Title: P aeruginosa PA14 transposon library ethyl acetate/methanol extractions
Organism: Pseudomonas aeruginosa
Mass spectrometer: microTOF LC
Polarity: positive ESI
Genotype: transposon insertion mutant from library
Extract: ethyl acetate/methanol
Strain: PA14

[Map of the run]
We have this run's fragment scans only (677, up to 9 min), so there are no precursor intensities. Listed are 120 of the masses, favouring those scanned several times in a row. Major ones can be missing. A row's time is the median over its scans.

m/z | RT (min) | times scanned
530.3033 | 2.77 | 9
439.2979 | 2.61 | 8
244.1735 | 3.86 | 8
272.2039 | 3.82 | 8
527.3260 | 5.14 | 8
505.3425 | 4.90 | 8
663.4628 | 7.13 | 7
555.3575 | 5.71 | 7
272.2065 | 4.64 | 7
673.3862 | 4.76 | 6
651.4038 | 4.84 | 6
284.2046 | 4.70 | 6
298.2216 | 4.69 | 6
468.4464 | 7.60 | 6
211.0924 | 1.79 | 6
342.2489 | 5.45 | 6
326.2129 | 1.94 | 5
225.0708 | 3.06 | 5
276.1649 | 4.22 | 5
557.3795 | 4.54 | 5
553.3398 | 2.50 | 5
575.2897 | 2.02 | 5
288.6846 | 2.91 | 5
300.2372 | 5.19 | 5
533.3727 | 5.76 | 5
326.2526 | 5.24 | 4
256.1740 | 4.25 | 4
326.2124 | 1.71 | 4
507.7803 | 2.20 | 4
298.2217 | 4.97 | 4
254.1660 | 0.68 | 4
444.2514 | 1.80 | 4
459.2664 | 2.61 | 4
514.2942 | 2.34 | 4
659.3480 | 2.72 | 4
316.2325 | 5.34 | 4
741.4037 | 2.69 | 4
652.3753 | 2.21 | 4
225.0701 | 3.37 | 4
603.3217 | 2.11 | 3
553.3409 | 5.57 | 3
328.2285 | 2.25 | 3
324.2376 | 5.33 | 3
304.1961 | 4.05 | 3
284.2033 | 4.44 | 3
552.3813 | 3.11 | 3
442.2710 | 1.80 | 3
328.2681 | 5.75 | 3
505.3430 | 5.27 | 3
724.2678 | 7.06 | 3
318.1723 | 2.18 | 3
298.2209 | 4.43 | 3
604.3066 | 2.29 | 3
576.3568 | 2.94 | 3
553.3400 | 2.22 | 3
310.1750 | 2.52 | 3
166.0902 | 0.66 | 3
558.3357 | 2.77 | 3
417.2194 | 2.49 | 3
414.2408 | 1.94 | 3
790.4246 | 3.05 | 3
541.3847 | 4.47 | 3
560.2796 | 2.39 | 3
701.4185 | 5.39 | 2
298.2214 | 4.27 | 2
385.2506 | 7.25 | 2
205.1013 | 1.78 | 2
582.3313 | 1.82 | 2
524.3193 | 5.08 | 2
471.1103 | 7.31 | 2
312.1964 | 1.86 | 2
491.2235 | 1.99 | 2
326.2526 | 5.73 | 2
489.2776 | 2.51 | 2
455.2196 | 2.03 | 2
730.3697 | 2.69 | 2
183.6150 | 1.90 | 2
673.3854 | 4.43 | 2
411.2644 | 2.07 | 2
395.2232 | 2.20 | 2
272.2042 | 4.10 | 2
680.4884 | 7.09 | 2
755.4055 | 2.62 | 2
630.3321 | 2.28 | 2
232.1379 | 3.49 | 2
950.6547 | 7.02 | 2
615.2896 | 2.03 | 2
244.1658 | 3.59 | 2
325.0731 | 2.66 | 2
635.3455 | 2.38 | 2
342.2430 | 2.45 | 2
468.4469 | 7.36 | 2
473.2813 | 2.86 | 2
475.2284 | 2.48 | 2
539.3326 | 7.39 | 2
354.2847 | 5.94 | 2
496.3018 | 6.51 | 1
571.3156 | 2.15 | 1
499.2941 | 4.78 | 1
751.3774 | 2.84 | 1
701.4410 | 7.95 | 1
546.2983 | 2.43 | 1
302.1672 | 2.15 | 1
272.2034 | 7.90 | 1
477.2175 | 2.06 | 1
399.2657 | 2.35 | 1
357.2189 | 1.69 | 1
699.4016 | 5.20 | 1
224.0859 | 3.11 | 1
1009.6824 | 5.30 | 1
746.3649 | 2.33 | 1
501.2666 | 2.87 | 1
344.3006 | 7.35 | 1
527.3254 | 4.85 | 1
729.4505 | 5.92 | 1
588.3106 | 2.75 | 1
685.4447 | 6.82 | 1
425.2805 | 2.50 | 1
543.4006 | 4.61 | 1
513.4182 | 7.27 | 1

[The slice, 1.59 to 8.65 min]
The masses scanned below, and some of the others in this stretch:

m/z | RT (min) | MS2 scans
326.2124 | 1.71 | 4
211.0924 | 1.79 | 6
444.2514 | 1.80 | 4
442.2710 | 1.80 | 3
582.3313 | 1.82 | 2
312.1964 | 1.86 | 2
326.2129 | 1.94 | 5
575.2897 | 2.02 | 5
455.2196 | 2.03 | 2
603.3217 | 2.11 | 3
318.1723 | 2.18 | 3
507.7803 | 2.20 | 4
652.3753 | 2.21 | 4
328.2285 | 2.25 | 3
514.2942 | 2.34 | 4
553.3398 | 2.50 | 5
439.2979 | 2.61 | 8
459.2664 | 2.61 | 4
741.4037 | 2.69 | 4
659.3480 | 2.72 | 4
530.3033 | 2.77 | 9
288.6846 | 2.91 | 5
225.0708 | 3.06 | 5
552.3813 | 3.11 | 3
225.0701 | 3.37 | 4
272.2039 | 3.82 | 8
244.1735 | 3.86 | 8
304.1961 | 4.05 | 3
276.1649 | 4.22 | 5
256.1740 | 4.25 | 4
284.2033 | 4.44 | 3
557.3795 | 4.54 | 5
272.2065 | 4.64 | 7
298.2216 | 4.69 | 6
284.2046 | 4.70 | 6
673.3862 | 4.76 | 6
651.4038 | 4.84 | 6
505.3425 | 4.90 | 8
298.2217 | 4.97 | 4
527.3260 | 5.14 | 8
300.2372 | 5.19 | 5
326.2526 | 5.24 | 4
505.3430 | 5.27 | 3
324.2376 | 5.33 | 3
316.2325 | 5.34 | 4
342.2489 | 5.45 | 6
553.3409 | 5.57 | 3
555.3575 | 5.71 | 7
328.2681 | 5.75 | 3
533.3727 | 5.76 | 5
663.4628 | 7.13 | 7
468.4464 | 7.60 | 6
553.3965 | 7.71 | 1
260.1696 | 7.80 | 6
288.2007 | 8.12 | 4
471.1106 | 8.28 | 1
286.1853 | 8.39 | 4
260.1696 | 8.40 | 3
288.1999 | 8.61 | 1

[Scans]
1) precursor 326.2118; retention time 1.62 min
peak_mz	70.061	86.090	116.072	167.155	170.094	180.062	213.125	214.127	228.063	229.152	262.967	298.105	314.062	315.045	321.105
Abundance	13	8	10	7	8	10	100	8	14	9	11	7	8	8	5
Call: Ion formula probably C16H28N3O4+. A better scan would help confirm this.
Peak formulas, by exact mass:
- 229.152 = C11H21N2O3+ (loss of C5H7NO)
- 213.125 = C10H17N2O3+
- 167.155 = C10H19N2+
- 116.072 = C5H10NO2+
Chance of each structure for C16H27N3O4 [M+H]+:
- Ile-Pro-Pro, CCC(C)C(N)C(=O)N1CCCC1C(=O)N1CCCC1C(=O)O (0.22)
- Leu-Pro-Pro, CC(C)CC(N)C(=O)N1CCCC1C(=O)N1CCCC1C(=O)O (0.20)
- Pro-Ile-Pro, CCC(C)C(NC(=O)C1CCCN1)C(=O)N1CCCC1C(=O)O (0.03)
- something else (0.55)

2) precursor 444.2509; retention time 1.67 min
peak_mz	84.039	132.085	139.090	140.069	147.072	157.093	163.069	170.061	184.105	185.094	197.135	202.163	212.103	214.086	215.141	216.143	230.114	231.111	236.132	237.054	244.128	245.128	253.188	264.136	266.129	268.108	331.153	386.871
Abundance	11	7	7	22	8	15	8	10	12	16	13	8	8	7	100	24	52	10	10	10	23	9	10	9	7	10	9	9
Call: Likely formula C19H33N5O7 ([M+H]+, ion C19H34N5O7+). A better scan would help confirm this.
Peak formulas, by exact mass:
- 266.129 = C16H16N3O+
- 237.054 = C15H9O3+
- 230.114 = C9H16N3O4+
- 214.086 = C13H12NO2+
- 212.103 = C9H14N3O3+
- 185.094 = C8H13N2O3+
- 170.061 = C11H8NO+

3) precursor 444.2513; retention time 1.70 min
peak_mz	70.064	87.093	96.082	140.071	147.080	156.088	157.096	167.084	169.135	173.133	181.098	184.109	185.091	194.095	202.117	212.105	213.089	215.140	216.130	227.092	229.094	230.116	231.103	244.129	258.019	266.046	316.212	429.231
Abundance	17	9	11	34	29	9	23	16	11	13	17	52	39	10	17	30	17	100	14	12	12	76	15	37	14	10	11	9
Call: Likely formula C19H33N5O7 ([M+H]+, ion C19H34N5O7+). A better scan would help confirm this.
Peak formulas, by exact mass:
- 244.129 = C10H18N3O4+
- 231.103 = C14H15O3+
- 229.094 = C8H13N4O4+
- 215.140 = C10H19N2O3+
- 202.117 = C8H16N3O3+
- 194.095 = C14H12N+
- 185.091 = C8H13N2O3+
- 184.109 = C8H14N3O2+
- 181.098 = C9H13N2O2+
- 173.133 = C13H17+
- 169.135 = C9H17N2O+
- 167.084 = C13H11+
- 157.096 = C7H13N2O2+
- 156.088 = C5H10N5O+
- 147.080 = C10H11O+
- 140.071 = C7H10NO2+
- 96.082 = C6H10N+
- 87.093 = C4H11N2+
- 70.064 = C4H8N+
Chance of each structure for C19H33N5O7 [M+H]+:
- CC(C)C(NC(=O)C1CCCN1C(=O)C(NC(=O)C(N)CCC(N)=O)C(C)O)C(=O)O (in silico) (0.10)
- something else (0.90)

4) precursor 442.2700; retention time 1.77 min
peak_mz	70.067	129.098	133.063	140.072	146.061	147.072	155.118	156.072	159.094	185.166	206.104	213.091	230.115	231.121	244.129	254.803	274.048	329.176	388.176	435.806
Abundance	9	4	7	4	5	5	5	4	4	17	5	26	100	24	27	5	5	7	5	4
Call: Likely formula C20H35N5O6 ([M+H]+, ion C20H36N5O6+).
Peak formulas, by exact mass:
- 244.129 = C10H18N3O4+
- 213.091 = C14H13O2+
- 185.166 = C10H21N2O+
- 155.118 = C8H15N2O+
- 146.061 = C9H8NO+
- 140.072 = C7H10NO2+
- 70.067 = C4H8N+
Chance of each structure for C20H35N5O6 [M+H]+:
- CCC(C)C(N)C(=O)NC(C(=O)N1CCCC1C(=O)NC(CC(N)=O)C(=O)O)C(C)C (in silico) (0.06)
- CC(C)CC(N)C(=O)NC(C(=O)N1CCCC1C(=O)NC(CC(N)=O)C(=O)O)C(C)C (in silico) (0.04)
- something else (0.90)

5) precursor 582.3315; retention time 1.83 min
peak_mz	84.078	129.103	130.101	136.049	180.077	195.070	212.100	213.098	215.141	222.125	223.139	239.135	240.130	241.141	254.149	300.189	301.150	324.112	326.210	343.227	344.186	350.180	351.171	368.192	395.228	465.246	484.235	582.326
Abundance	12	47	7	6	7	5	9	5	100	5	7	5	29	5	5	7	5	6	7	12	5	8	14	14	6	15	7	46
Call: Likely formula C26H43N7O8 ([M+H]+, ion C26H44N7O8+). A better scan would help confirm this.
Peak formulas, by exact mass:
- 582.326 = C26H44N7O8+ precursor
- 324.112 = C9H18N5O8+
- 301.150 = C12H21N4O5+
- 254.149 = C12H20N3O3+
- 240.130 = C6H18N5O5+
- 239.135 = C7H19N4O5+
- 222.125 = C11H16N3O2+
- 180.077 = C8H10N3O2+
- 129.103 = C6H13N2O+

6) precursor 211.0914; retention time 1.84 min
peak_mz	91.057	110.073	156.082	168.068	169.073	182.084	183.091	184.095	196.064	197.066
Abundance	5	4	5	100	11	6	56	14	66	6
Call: Ion formula probably C10H15N2OS+. This ion alone may not settle the call.

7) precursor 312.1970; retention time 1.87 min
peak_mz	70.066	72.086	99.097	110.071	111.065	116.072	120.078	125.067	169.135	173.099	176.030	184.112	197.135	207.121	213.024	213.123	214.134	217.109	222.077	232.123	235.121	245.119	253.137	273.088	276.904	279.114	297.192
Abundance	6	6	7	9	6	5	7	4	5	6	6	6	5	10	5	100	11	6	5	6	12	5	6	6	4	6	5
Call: Ion formula probably C20H26NO2+. A better scan would help confirm this. Much of the strong signal is not assigned to this ion.

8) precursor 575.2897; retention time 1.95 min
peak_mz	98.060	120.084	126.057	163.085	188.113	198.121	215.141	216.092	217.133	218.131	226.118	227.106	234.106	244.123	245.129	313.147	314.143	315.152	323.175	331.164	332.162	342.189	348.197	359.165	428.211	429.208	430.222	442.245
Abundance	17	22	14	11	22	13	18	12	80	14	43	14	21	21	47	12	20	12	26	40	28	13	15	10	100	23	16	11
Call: Tentatively NC(=O)CCC(NC(=O)C1CCCN1C(=O)C1CCCN1C(=O)C(N)Cc1ccccc1)C(=O)NC(CO)C(=O)O or a related isomer (C27H38N6O8, [M+H]+). A better scan would help confirm this.
Peak formulas, by exact mass:
- 348.197 = C23H26NO2+
- 323.175 = C20H23N2O2+
- 245.129 = C14H17N2O2+
- 244.123 = C5H18N5O6+
- 234.106 = C8H16N3O5+
- 226.118 = C10H16N3O3+
- 217.133 = C13H17N2O+
- 188.113 = C6H14N5O2+
- 98.060 = C5H8NO+

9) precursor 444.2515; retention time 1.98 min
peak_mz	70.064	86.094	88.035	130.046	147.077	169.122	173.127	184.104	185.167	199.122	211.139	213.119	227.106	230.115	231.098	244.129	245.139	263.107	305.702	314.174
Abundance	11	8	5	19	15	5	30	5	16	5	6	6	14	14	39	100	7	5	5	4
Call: Likely formula C19H33N5O7 ([M+H]+, ion C19H34N5O7+). A better scan would help confirm this.
Peak formulas, by exact mass:
- 245.139 = C12H21O5+
- 244.129 = C10H18N3O4+
- 231.098 = C9H15N2O5+
- 227.106 = C15H15O2+
- 213.119 = C5H17N4O5+
- 211.139 = C6H19N4O4+
- 199.122 = C13H15N2+
- 185.167 = C10H21N2O+
- 169.122 = C10H17O2+
- 147.077 = C5H11N2O3+
- 70.064 = C4H8N+
Chance of each structure for C19H33N5O7 [M+H]+:
- CC(C)C(NC(=O)C(N)C(C)O)C(=O)N1CCCC1C(=O)NC(CCC(N)=O)C(=O)O (in silico) (0.06)
- CCC(C)C(NC(=O)C(N)CO)C(=O)N1CCCC1C(=O)NC(CCC(N)=O)C(=O)O (in silico) (0.04)
- something else (0.90)

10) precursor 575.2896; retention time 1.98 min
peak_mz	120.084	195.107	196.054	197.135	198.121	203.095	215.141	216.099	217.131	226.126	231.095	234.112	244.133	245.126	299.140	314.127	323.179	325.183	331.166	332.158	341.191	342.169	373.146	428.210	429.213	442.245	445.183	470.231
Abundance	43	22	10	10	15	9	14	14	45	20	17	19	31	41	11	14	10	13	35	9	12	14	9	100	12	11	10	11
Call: Tentatively NC(=O)CCC(NC(=O)C1CCCN1C(=O)C1CCCN1C(=O)C(N)Cc1ccccc1)C(=O)NC(CO)C(=O)O or a related isomer (C27H38N6O8, [M+H]+). A better scan would help confirm this.
Peak formulas, by exact mass:
- 470.231 = C25H32N3O6+
- 244.133 = C15H18NO2+
- 234.112 = C13H16NO3+
- 226.126 = C8H20NO6+
- 195.107 = C5H15N4O4+

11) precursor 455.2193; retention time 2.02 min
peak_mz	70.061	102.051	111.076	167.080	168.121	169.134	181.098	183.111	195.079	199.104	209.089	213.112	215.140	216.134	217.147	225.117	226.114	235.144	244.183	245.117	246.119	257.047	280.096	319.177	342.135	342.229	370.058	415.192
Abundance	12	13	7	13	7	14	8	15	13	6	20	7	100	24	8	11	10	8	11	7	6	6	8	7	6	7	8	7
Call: Likely formula C20H30N4O8 ([M+H]+, ion C20H31N4O8+). A better scan would help confirm this.
Peak formulas, by exact mass:
- 342.135 = C19H20NO5+
- 245.117 = C15H17O3+
- 244.183 = C15H22N3+
- 235.144 = C13H19N2O2+
- 225.117 = C6H17N4O5+
- 216.134 = C9H18N3O3+
- 215.140 = C10H19N2O3+
- 209.089 = C5H13N4O5+
- 199.104 = C4H15N4O5+
- 183.111 = C4H15N4O4+
- 181.098 = C9H13N2O2+
- 169.134 = C9H17N2O+
- 167.080 = C8H11N2O2+
Chance of each structure for C20H30N4O8 [M+H]+:
- CC(C)C(NC(=O)C1CCCN1C(=O)C(CCC(=O)O)NC(=O)C1CCC(=O)N1)C(=O)O (in silico) (0.16)
- something else (0.84)

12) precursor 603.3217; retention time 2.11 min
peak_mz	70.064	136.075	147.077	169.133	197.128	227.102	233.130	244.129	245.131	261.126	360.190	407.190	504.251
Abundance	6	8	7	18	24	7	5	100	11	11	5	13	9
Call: Likely CC(C)C(N)C(=O)N1CCCC1C(=O)NC(Cc1ccc(O)cc1)C(=O)N1CCCC1C(=O)NC(CCC(N)=O)C(=O)O or a close isomer (C29H42N6O8, [M+H]+).
Peak formulas, by exact mass:
- 504.251 = C24H34N5O7+ (loss of C5H9NO)
- 244.129 = C10H18N3O4+
- 197.128 = C10H17N2O2+
- 169.133 = C9H17N2O+
- 147.077 = C5H11N2O3+
- 136.075 = C8H10NO+
- 70.064 = C4H8N+

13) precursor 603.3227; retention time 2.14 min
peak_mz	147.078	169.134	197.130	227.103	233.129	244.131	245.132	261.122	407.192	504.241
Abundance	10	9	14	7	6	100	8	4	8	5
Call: Likely CC(C)C(N)C(=O)N1CCCC1C(=O)NC(Cc1ccc(O)cc1)C(=O)N1CCCC1C(=O)NC(CCC(N)=O)C(=O)O or a close isomer (C29H42N6O8, [M+H]+).
Peak formulas, by exact mass:
- 504.241 = C24H34N5O7+ (loss of C5H9NO)
- 233.129 = C13H17N2O2+
- 197.130 = C10H17N2O2+
- 169.134 = C9H17N2O+
- 147.078 = C5H11N2O3+

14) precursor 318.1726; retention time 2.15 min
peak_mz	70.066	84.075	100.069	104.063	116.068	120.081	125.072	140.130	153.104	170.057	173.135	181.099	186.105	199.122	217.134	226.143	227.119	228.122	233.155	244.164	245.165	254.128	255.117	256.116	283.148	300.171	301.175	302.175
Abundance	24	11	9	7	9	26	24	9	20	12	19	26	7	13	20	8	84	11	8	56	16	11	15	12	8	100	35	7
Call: Ion formula probably C18H24NO4+. A better scan would help confirm this. Much of the strong signal is not assigned to this ion.

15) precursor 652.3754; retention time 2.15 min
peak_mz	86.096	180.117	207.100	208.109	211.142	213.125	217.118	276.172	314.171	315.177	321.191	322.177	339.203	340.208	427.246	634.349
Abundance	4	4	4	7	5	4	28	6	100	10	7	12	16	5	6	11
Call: Likely formula C30H49N7O9 ([M+H]+, ion C30H50N7O9+). Class: Polypeptides.
Peak formulas, by exact mass:
- 634.349 = C30H48N7O8+ (loss of H2O)
- 213.125 = C10H17N2O3+
- 208.109 = C10H14N3O2+
- 86.096 = C5H12N+
Chance of each structure for C30H49N7O9 [M+H]+:
- CC(C)CC(NC(=O)C1CCCN1C(=O)C(N)CCC(N)=O)C(=O)N1CCCC1C(=O)N1CCCC1C(=O)NC(C(=O)O)C(C)O (in silico) (0.13)
- something else (0.87)

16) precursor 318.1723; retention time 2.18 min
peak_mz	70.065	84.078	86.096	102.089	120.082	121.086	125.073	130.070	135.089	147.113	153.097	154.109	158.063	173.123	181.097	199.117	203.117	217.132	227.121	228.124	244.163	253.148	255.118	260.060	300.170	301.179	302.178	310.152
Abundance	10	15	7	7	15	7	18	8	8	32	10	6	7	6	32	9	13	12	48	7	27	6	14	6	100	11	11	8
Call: Ion formula probably C18H24NO4+. A better scan would help confirm this. Much of the strong signal is not assigned to this ion.

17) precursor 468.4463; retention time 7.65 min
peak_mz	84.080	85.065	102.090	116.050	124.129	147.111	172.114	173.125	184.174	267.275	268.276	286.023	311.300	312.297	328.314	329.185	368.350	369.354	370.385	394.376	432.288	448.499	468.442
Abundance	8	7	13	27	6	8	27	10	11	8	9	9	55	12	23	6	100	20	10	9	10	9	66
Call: Ion formula probably C29H58NO3+. A better scan would help confirm this.

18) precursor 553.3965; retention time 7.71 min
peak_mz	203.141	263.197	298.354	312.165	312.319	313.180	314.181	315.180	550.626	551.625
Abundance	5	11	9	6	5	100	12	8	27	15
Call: Ion formula probably C30H58NaO5S+. A better scan would help confirm this.
Peak formulas, by exact mass:
- 263.197 = C15H28NaO2+
Chance of each structure for C30H58O5S [M+Na]+:
- Didodecyl 3,3'-sulphinylbispropionate, CCCCCCCCCCCCOC(=O)CC[S+]([O-])CCC(=O)OCCCCCCCCCCCC (0.24)
- something else (0.76)

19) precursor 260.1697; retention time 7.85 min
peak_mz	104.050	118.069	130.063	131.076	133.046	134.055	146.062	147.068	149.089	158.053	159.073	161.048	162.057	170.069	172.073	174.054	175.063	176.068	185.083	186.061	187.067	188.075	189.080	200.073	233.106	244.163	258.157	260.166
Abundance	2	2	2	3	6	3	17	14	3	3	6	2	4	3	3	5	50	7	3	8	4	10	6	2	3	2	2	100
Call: Reads as calcium adduct ion (CaC15H26N+). A better scan would help confirm this.

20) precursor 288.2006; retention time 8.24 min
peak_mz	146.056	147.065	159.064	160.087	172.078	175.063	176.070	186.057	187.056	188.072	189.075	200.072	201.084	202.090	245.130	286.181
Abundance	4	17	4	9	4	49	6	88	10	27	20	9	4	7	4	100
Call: Reads as calcium adduct ion (CaC17H30N+).

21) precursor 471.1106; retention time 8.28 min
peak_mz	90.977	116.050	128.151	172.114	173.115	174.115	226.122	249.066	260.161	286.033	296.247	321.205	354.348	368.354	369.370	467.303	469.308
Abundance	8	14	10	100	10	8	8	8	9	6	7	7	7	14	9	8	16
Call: Ion formula probably C26H16N4NaO4+. This ion alone may not settle the call.

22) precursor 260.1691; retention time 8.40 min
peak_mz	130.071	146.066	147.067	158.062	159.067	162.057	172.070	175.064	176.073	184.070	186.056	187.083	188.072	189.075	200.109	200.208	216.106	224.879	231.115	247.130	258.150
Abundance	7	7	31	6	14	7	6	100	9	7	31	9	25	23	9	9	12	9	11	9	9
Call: Reads as calcium adduct ion (CaC15H26N+). A better scan would help confirm this.

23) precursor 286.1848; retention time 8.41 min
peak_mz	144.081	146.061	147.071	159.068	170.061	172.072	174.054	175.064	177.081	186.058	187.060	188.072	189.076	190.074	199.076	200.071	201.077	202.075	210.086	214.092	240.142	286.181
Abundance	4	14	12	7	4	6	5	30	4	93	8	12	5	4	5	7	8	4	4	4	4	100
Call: Reads as calcium adduct ion (CaC17H28N+).

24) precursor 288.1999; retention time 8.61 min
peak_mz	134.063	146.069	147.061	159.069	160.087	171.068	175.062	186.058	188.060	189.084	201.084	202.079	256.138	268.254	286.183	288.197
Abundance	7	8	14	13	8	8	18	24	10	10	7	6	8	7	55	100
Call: Ion formula probably C18H26NO2+. A better scan would help confirm this.

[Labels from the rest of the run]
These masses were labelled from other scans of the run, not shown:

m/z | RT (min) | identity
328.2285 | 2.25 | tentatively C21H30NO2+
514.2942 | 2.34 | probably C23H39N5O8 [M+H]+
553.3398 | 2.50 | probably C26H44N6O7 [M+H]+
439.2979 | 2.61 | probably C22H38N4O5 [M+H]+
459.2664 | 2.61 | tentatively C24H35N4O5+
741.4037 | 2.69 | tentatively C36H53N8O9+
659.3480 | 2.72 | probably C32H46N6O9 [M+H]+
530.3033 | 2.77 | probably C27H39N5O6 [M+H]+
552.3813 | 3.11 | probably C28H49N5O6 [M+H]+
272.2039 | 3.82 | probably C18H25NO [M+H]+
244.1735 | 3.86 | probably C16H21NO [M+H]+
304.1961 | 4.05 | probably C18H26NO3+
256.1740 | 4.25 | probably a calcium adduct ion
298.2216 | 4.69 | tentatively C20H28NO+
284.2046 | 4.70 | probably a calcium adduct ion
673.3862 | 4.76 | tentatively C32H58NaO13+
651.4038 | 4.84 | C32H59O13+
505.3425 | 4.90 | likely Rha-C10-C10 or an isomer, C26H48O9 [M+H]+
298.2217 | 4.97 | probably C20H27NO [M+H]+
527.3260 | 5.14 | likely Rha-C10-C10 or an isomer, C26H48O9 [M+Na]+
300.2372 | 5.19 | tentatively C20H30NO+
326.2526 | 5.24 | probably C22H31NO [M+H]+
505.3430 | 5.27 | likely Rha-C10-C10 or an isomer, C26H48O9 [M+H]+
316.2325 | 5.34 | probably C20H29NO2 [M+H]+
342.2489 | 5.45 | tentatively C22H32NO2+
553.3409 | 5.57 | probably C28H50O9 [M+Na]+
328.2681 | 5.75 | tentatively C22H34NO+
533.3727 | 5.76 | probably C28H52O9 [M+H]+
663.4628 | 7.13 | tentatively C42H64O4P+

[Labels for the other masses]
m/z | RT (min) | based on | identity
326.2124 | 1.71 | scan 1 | tentatively C16H28N3O4+
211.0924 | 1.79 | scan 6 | tentatively C10H15N2OS+
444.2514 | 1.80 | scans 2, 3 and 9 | probably C19H33N5O7 [M+H]+
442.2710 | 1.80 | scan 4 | probably C20H35N5O6 [M+H]+
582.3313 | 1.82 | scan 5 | probably C26H43N7O8 [M+H]+
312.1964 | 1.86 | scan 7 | tentatively C20H26NO2+ (the spectrum may be mixed)
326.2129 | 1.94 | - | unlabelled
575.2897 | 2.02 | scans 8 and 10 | tentatively NC(=O)CCC(NC(=O)C1CCCN1C(=O)C1CCCN1C(=O)C(N)Cc1ccccc1)C(=O)NC(CO)C(=O)O or an isomer, C27H38N6O8 [M+H]+
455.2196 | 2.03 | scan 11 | probably C20H30N4O8 [M+H]+
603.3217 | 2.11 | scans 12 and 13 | likely CC(C)C(N)C(=O)N1CCCC1C(=O)NC(Cc1ccc(O)cc1)C(=O)N1CCCC1C(=O)NC(CCC(N)=O)C(=O)O or an isomer, C29H42N6O8 [M+H]+
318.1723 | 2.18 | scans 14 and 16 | tentatively C18H24NO4+ (the spectrum may be mixed)
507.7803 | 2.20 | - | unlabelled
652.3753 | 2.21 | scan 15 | probably C30H49N7O9 [M+H]+
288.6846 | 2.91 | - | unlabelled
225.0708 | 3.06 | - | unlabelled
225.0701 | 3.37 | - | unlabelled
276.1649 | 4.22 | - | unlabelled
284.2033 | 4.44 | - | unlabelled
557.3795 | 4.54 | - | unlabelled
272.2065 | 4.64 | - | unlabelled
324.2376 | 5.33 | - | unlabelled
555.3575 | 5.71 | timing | probably [M+Na]+ of the molecule that gives 533.3727 (C28H52O9)
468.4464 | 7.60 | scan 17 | tentatively C29H58NO3+
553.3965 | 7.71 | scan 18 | tentatively C30H58NaO5S+
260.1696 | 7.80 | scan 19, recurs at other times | probably a calcium adduct ion (perhaps background, or a peak's tail)
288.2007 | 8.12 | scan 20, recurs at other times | probably a calcium adduct ion (perhaps background, or a peak's tail)
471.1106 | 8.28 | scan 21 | tentatively C26H16N4NaO4+
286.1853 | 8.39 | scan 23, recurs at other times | probably a calcium adduct ion (perhaps background, or a peak's tail)
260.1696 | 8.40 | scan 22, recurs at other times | probably a calcium adduct ion (perhaps background, or a peak's tail)
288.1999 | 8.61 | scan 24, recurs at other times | tentatively C18H26NO2+ (perhaps background, or a peak's tail)

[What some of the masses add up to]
- At 5.76 min, 2 masses probably come from one molecule, C28H52O9: 533.3727 [M+H]+ and 555.3575 [M+Na]+.